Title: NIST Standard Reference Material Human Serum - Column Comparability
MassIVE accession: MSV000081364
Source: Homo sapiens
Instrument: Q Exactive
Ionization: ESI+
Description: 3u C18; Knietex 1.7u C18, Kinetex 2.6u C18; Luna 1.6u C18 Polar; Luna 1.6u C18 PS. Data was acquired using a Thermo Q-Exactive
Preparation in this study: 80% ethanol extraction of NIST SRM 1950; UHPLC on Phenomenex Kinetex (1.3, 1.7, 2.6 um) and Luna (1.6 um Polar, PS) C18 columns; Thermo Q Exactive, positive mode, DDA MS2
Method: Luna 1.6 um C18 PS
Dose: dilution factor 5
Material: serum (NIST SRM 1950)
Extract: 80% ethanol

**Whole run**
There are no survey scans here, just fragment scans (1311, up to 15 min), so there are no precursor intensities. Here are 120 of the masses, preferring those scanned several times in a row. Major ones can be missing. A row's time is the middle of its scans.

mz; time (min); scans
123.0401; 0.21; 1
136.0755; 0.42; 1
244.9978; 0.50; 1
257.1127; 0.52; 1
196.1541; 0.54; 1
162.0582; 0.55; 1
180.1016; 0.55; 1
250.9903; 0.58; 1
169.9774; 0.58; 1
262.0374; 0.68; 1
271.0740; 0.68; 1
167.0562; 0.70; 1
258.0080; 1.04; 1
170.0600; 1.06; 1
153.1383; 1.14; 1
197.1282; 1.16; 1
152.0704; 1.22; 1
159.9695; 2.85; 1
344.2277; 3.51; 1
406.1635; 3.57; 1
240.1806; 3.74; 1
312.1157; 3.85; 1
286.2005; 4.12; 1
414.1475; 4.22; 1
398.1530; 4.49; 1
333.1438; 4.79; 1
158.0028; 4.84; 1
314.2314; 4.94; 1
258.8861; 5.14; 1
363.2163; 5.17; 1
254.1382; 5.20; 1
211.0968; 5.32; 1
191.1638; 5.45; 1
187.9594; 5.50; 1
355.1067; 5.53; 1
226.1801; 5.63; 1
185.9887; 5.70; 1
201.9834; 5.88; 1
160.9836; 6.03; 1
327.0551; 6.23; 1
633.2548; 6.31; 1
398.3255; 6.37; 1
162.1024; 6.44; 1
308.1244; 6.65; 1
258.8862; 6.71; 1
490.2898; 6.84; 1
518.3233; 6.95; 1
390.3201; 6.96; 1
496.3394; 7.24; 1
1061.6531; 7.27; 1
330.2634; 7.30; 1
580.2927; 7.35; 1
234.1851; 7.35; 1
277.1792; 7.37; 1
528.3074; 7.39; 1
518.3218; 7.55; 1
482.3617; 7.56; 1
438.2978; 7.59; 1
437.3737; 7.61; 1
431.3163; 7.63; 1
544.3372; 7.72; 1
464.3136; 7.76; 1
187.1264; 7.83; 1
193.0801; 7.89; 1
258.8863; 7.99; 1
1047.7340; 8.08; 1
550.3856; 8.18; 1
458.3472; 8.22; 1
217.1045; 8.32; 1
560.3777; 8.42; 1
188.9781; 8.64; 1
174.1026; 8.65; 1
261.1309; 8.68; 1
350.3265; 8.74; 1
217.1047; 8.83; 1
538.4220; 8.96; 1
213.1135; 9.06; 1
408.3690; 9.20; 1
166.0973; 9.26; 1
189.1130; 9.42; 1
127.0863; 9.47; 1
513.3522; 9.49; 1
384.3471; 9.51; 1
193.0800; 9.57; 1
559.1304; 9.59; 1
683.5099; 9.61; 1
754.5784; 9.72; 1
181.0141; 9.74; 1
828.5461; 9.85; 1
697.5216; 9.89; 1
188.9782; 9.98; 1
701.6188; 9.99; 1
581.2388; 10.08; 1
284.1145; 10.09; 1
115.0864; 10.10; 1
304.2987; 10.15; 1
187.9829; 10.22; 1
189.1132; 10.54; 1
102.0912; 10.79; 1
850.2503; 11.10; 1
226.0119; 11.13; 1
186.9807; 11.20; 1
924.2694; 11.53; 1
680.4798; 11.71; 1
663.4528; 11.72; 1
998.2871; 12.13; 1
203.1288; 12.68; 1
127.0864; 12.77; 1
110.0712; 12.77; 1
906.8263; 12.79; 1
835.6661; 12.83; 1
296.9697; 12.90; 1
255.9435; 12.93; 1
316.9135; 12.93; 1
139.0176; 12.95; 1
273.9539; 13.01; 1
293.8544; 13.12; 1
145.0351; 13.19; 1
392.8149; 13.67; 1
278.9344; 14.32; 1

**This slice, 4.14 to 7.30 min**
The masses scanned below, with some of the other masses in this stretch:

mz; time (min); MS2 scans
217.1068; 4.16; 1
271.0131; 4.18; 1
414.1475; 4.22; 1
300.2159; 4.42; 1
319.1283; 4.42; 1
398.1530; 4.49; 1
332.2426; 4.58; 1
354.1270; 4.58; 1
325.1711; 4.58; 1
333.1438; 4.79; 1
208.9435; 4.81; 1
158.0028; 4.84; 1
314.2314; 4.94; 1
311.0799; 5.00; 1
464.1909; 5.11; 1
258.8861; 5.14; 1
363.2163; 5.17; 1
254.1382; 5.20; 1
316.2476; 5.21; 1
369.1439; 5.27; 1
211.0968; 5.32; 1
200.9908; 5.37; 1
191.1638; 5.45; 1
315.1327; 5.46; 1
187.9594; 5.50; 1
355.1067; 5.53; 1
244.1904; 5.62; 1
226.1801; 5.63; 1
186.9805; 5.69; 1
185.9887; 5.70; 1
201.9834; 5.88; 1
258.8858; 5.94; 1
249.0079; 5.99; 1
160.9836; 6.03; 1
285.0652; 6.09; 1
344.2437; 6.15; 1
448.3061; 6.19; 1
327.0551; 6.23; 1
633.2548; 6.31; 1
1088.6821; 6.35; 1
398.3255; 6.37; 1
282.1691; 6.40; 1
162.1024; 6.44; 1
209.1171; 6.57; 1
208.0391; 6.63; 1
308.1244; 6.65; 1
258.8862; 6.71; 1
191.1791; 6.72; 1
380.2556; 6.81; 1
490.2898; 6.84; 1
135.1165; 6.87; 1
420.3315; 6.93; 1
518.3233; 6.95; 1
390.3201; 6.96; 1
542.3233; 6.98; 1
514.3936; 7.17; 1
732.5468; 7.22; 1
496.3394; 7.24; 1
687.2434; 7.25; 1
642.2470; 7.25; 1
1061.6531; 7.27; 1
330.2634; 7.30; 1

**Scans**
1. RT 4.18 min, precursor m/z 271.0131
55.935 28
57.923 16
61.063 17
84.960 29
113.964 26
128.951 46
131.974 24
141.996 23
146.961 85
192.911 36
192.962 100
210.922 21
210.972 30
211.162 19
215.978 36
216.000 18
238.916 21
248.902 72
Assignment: Likely inorganic or metal-containing ion.

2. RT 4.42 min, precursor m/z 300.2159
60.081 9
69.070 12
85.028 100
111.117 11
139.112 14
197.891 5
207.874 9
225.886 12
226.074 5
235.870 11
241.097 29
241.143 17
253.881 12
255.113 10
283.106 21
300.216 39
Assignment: [M+H]+ of CAR 9:1, C16H29NO4 (rule-based lipid annotation).
Assigned peaks: 300.216 C16H30NO4+ precursor | 241.143 C13H21O4+ (loss of C3H9N) | 139.112 C9H15O+ | 111.117 C8H15+ | 85.028 C4H5O2+ | 69.070 C5H9+ | 60.081 C3H10N+

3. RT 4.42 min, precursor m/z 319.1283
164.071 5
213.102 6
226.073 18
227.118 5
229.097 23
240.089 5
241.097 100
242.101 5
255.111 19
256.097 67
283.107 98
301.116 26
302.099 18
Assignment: Likely formula C16H18N2O5 ([M+H]+, ion C16H19N2O5+).
Ranked candidates for C16H18N2O5 [M+H]+: C=CC1=C(C)C(=O)NC1(O)C=C1NC(=O)C(CCC(=O)O)=C1C (0.19) | C=CC1=C(C)C(=O)NC1=CC1(O)NC(=O)C(CCC(=O)O)=C1C (0.08) | C=CC1=C(C)C(O)(C=C2NC(=O)C(CCC(=O)O)=C2C)NC1=O (0.06) | something else (0.67)
Assigned peaks: 283.107 C16H15N2O3+ (loss of 2 H2O) | 256.097 C15H14NO3+ (loss of CH5NO2) | 255.111 C12H17NO5+• | 241.097 C14H13N2O2+ (loss of C2H6O3) | 229.097 C13H13N2O2+ (loss of C3H6O3) | 227.118 C14H15N2O+ (loss of C2H4O4) | 226.073 C13H10N2O2+• | 213.102 C13H13N2O+ | 164.071 C9H10NO2+

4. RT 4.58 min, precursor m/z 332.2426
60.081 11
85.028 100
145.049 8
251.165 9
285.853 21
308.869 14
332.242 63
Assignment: Lipid: CAR 10:0;O (C17H33NO5, [M+H]+).
Assigned peaks: 332.242 C17H34NO5+ precursor | 251.165 C15H23O3+ | 145.049 C6H9O4+ | 85.028 C4H5O2+ | 60.081 C3H10N+

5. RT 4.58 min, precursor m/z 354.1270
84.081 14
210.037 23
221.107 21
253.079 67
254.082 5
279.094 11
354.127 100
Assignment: Likely formula C19H19N3O2S ([M+H]+, ion C19H20N3O2S+). Likely class: Benzothiazepines.
Ranked candidates for C19H19N3O2S [M+H]+: O=C(O)CN1CCN(C2=Nc3ccccc3Sc3ccccc32)CC1 (in silico) (0.20) | something else (0.80)
Assigned peaks: 354.127 C19H20N3O2S+ precursor | 279.094 C17H15N2S+ (loss of C2H5NO2) | 253.079 C15H13N2S+ | 221.107 C15H13N2+ | 210.037 C13H8NS+ | 84.081 C5H10N+

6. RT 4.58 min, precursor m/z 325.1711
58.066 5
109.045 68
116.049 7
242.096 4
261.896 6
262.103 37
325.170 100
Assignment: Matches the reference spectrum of Citalopram. Formula C20H21FN2O, ion [M+H]+, structure CN(C)CCCC1(c2ccc(F)cc2)OCc2cc(C#N)ccc21.
Assigned peaks: 325.170 C20H22FN2O+ precursor | 262.103 C18H13FN+ | 116.049 C8H6N+ | 109.045 C7H6F+ fluorobenzyl | 58.066 C3H8N+ dimethyliminium

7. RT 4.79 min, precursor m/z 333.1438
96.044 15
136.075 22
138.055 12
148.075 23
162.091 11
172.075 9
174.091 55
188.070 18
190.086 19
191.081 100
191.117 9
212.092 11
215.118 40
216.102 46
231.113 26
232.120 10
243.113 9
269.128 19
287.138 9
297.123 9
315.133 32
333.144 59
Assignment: Likely formula C17H20N2O5 ([M+H]+, ion C17H21N2O5+).
Assigned peaks: 333.144 C17H21N2O5+ precursor | 315.133 C17H19N2O4+ (loss of H2O) | 297.123 C17H17N2O3+ (loss of 2 H2O) | 287.138 C16H19N2O3+ (loss of CH2O2) | 269.128 C16H17N2O2+ (loss of CH2O2 + H2O) | 243.113 C14H15N2O2+ (loss of C3H6O3) | 232.120 C13H16N2O2+• | 231.113 C13H15N2O2+ | 216.102 C13H14NO2+ | 215.118 C13H15N2O+ | 212.092 C10H14NO4+ | 191.117 C11H15N2O+ | 191.081 C10H11N2O2+ | 190.086 C11H12NO2+ | 188.070 C11H10NO2+ | 174.091 C11H12NO+ | 172.075 C11H10NO+ | 162.091 C10H12NO+ | 148.075 C9H10NO+ | 138.055 C7H8NO2+ | 136.075 C8H10NO+ | 96.044 C5H6NO+

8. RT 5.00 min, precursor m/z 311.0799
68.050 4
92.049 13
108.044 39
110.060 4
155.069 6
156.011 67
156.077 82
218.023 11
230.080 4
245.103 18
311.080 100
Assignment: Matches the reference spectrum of Sulfadimethoxine. Formula C12H14N4O4S, ion [M+H]+, structure COc1cc(NS(=O)(=O)c2ccc(N)cc2)nc(OC)n1. Alternative with the same formula: Sulfadoxine (COc1ncnc(NS(=O)(=O)c2ccc(N)cc2)c1OC).
Assigned peaks: 311.080 C12H15N4O4S+ precursor | 245.103 C12H13N4O2+ (loss of H2O2S) | 218.023 C6H8N3O4S+ (loss of C6H7N) | 156.077 C6H10N3O2+ | 156.011 C6H6NO2S+ | 110.060 C6H8NO+ | 108.044 C6H6NO+ | 92.049 C6H6N+

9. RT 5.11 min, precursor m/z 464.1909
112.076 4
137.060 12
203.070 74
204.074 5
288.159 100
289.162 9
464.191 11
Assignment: Likely formula C23H29NO9 ([M+H]+, ion C23H30NO9+).
Ranked candidates for C23H29NO9 [M+H]+: COc1cc(C=CC=CC(=O)N2CCCCC2)ccc1OC1OC(C(=O)O)C(O)C(O)C1O (in silico) (0.21) | COc1ccc(C=CC=CC(=O)N2CCCCC2)cc1OC1OC(C(=O)O)C(O)C(O)C1O (in silico) (0.03) | something else (0.76)
Assigned peaks: 464.191 C23H30NO9+ precursor | 288.159 C17H22NO3+ | 203.070 C12H11O3+ | 137.060 C8H9O2+ | 112.076 C6H10NO+

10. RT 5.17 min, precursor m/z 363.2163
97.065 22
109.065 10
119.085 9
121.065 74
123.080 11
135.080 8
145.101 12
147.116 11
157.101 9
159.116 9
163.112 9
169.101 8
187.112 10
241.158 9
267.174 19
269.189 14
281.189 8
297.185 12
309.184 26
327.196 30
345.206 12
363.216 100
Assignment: Putatively Hydrocortisone (C21H30O5, [M+H]+): CC12CCC(=O)C=C1CCC1C2C(O)CC2(C)C1CCC2(O)C(=O)CO. (Lipids and lipid-like molecules > Steroids and steroid derivatives).
Assigned peaks: 363.216 C21H31O5+ precursor | 345.206 C21H29O4+ (loss of H2O) | 327.196 C21H27O3+ (loss of 2 H2O) | 309.184 C21H25O2+ (loss of 3 H2O) | 297.185 C20H25O2+ | 281.189 C20H25O+ | 269.189 C19H25O+ (loss of C2H6O4) | 267.174 C19H23O+ | 241.158 C17H21O+ | 187.112 C13H15O+ | 169.101 C13H13+ | 163.112 C11H15O+ | 159.116 C12H15+ | 157.101 C12H13+ | 147.116 C11H15+ | 145.101 C11H13+ | 135.080 C9H11O+ | 123.080 C8H11O+ | 121.065 C8H9O+ | 119.085 C9H11+ | 109.065 C7H9O+ | 97.065 C6H9O+

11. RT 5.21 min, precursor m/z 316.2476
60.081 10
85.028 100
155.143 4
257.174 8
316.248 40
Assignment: CAR 10:0, C17H33NO4, [M+H]+ (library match).
Assigned peaks: 316.248 C17H34NO4+ precursor | 257.174 C14H25O4+ (loss of C3H9N) | 155.143 C10H19O+ | 85.028 C4H5O2+ | 60.081 C3H10N+

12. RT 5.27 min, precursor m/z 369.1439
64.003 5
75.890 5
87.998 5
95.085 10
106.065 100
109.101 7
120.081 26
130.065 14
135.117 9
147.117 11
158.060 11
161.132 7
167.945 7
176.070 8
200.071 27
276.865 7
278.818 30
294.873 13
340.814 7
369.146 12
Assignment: Likely formula C20H20N2O5 ([M+H]+, ion C20H21N2O5+). Likely class: Carboxylic acids and derivatives.
Assigned peaks: 369.146 C20H21N2O5+ precursor | 200.071 C12H10NO2+ | 176.070 C10H10NO2+ | 161.132 C12H17+ | 158.060 C10H8NO+ | 147.117 C11H15+ | 135.117 C10H15+ | 130.065 C9H8N+ | 120.081 C8H10N+ | 109.101 C8H13+ | 106.065 C7H8N+ | 95.085 C7H11+

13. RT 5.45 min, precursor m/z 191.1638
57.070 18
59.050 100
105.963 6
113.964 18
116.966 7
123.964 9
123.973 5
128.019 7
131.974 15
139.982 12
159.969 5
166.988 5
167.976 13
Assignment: Likely formula C10H22O3 ([M+H]+, ion C10H23O3+).
Assigned peaks: 59.050 C3H7O+ | 57.070 C4H9+

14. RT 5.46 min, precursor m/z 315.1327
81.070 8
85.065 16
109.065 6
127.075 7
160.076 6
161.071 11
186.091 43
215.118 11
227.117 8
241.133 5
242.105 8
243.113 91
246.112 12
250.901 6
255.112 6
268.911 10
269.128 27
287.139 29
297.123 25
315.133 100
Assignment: Composition C17H19N2O4+; not identified further.
Assigned peaks: 315.133 C17H19N2O4+ precursor | 297.123 C17H17N2O3+ (loss of H2O) | 287.139 C16H19N2O3+ (loss of CO) | 269.128 C16H17N2O2+ (loss of CH2O2) | 255.112 C15H15N2O2+ (loss of C2H4O2) | 246.112 C14H16NO3+ (loss of C3H3NO) | 243.113 C14H15N2O2+ (loss of C3H4O2) | 241.133 C15H17N2O+ (loss of C2H2O3) | 227.117 C14H15N2O+ (loss of C3H4O3) | 215.118 C13H15N2O+ | 186.091 C12H12NO+ | 161.071 C9H9N2O+ | 160.076 C10H10NO+ | 127.075 C7H11O2+ | 109.065 C7H9O+ | 85.065 C5H9O+ | 81.070 C6H9+

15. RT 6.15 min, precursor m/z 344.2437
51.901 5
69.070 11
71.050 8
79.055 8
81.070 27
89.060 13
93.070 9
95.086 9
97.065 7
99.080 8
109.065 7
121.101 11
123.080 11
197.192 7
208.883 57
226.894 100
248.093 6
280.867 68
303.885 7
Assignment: Likely formula C18H30O5 ([M+NH4]+, ion C18H34NO5+). Much of the strong signal is not assigned to this ion.

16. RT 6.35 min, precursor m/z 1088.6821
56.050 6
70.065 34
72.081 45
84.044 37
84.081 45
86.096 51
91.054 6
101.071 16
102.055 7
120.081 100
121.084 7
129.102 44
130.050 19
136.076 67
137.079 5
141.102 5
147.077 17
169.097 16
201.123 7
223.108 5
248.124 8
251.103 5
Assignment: No confident match or formula.

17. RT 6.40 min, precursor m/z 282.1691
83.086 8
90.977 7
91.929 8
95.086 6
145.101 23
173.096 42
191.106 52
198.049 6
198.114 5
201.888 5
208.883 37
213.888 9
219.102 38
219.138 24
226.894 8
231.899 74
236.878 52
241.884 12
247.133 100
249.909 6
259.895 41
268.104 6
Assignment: Losses from the precursor: H2O + NH3 to 247.133, C3H9NO2 to 191.106.

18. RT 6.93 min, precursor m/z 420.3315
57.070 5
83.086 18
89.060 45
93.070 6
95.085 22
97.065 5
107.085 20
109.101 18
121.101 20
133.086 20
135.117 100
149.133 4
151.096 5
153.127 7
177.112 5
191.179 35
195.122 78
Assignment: Likely formula C22H42O6 ([M+NH4]+, ion C22H46NO6+).
Assigned peaks: 195.122 C8H19O5+ | 191.179 C14H23+ | 153.127 C10H17O+ | 151.096 C6H15O4+ | 149.133 C11H17+ | 135.117 C10H15+ | 121.101 C9H13+ | 109.101 C8H13+ | 107.085 C8H11+ | 97.065 C6H9O+ | 95.085 C7H11+ | 93.070 C7H9+ | 83.086 C6H11+ | 57.070 C4H9+

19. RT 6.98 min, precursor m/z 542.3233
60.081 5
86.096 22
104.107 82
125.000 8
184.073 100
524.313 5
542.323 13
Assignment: Level 3: LPC 20:5 | C28H48NO7P | [M+H]+. Double-bond position and branching are not determined.
Assigned peaks: 542.323 C28H49NO7P+ precursor | 524.313 C28H47NO6P+ (loss of H2O) | 184.073 C5H15NO4P+ | 125.000 C2H6O4P+ | 104.107 C5H14NO+ | 86.096 C5H12N+ | 60.081 C3H10N+

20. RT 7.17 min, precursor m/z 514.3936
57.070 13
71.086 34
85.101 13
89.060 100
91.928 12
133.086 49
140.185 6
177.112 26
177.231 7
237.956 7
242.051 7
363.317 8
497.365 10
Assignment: Likely formula C25H52O9 ([M+NH4]+, ion C25H56NO9+). Likely class: Organooxygen compounds.
Ranked candidates for C25H52O9 [M+NH4]+: CCCCCCCCCOCCOCCOCCOCCOCCOCCOCCOCCO (0.46) | CC(C)CCCCCCOCCOCCOCCOCCOCCOCCOCCOCCO (in silico) (0.03) | something else (0.51)
Assigned peaks: 177.112 C8H17O4+ | 133.086 C6H13O3+ | 89.060 C4H9O2+ | 85.101 C6H13+ | 71.086 C5H11+ | 57.070 C4H9+

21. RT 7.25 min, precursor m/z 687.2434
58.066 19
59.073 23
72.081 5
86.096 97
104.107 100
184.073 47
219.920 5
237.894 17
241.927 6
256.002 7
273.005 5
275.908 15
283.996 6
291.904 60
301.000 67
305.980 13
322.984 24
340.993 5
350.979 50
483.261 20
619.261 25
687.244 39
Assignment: No annotation.

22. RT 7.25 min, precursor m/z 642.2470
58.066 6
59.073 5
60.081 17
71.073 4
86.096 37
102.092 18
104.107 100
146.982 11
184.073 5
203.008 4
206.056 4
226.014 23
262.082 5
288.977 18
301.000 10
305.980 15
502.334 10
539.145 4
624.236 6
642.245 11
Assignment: No annotation.

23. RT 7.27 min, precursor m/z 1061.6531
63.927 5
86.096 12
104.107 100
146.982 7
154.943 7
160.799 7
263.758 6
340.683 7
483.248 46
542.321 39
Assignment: Composition C52H100N2NaO14P2+; not identified further. Likely class: Glycerophospholipids.
Assigned peaks: 146.982 C2H5NaO4P+ | 104.107 C5H14NO+ | 86.096 C5H12N+

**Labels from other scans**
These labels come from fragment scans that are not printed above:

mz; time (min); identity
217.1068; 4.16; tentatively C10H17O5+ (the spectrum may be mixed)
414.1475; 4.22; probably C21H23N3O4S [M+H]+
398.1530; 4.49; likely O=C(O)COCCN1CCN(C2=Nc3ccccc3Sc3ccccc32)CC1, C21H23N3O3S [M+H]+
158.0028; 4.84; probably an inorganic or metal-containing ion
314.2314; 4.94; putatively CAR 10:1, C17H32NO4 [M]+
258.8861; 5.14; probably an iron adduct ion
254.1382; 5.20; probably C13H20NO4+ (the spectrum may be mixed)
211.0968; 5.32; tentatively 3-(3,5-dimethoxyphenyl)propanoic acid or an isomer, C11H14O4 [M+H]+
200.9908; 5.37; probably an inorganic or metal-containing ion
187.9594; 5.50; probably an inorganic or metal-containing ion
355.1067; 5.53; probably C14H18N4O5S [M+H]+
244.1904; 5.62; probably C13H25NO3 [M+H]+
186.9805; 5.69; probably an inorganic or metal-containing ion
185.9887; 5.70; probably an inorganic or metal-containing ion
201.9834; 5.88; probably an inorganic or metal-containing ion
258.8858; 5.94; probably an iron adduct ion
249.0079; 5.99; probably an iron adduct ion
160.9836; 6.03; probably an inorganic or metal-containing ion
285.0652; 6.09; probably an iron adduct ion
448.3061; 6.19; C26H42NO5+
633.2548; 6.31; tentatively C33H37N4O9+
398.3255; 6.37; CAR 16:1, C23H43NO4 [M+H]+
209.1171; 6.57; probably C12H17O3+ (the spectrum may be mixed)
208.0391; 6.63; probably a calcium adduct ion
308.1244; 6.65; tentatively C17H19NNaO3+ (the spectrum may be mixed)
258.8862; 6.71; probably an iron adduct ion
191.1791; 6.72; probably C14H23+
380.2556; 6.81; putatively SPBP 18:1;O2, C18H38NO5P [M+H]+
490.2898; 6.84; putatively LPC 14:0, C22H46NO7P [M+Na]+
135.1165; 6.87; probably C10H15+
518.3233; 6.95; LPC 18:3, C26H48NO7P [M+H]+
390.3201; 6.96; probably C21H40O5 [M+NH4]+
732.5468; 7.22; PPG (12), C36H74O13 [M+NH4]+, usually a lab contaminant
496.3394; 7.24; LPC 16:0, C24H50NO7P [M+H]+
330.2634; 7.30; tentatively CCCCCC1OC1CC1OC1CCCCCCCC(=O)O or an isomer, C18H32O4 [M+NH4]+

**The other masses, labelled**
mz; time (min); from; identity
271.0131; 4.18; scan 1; probably an inorganic or metal-containing ion
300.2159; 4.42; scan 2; CAR 9:1, C16H29NO4 [M+H]+
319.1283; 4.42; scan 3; probably C16H18N2O5 [M+H]+
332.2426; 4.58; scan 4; CAR 10:0;O, C17H33NO5 [M+H]+
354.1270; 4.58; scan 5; probably C19H19N3O2S [M+H]+
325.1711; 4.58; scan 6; putatively Citalopram, C20H21FN2O [M+H]+
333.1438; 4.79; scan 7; probably C17H20N2O5 [M+H]+
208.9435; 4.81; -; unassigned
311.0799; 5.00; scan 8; putatively Sulfadimethoxine or an isomer, C12H14N4O4S [M+H]+, often an added standard
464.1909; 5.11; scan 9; probably C23H29NO9 [M+H]+
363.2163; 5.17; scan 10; putatively Hydrocortisone, C21H30O5 [M+H]+
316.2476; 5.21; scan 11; putatively CAR 10:0, C17H33NO4 [M+H]+
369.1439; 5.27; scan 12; probably C20H20N2O5 [M+H]+
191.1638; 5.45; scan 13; probably C10H22O3 [M+H]+
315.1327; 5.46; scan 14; C17H19N2O4+
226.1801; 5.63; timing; probably [M+H-H2O]+ of the molecule that gives 244.1904 (C13H25NO3)
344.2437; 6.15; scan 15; probably C18H30O5 [M+NH4]+ (the spectrum may be mixed)
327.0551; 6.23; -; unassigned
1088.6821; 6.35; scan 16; unassigned
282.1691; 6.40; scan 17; unassigned
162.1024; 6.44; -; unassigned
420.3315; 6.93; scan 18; probably C22H42O6 [M+NH4]+
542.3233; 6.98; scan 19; LPC 20:5, C28H48NO7P [M+H]+
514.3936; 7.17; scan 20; probably C25H52O9 [M+NH4]+
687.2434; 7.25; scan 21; unassigned
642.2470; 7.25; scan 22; unassigned
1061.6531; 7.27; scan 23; C52H100N2NaO14P2+

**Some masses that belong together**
- At 5.62 min, 2 masses probably come from one molecule, C13H25NO3: 244.1904 [M+H]+ and 226.1801 [M+H-H2O]+.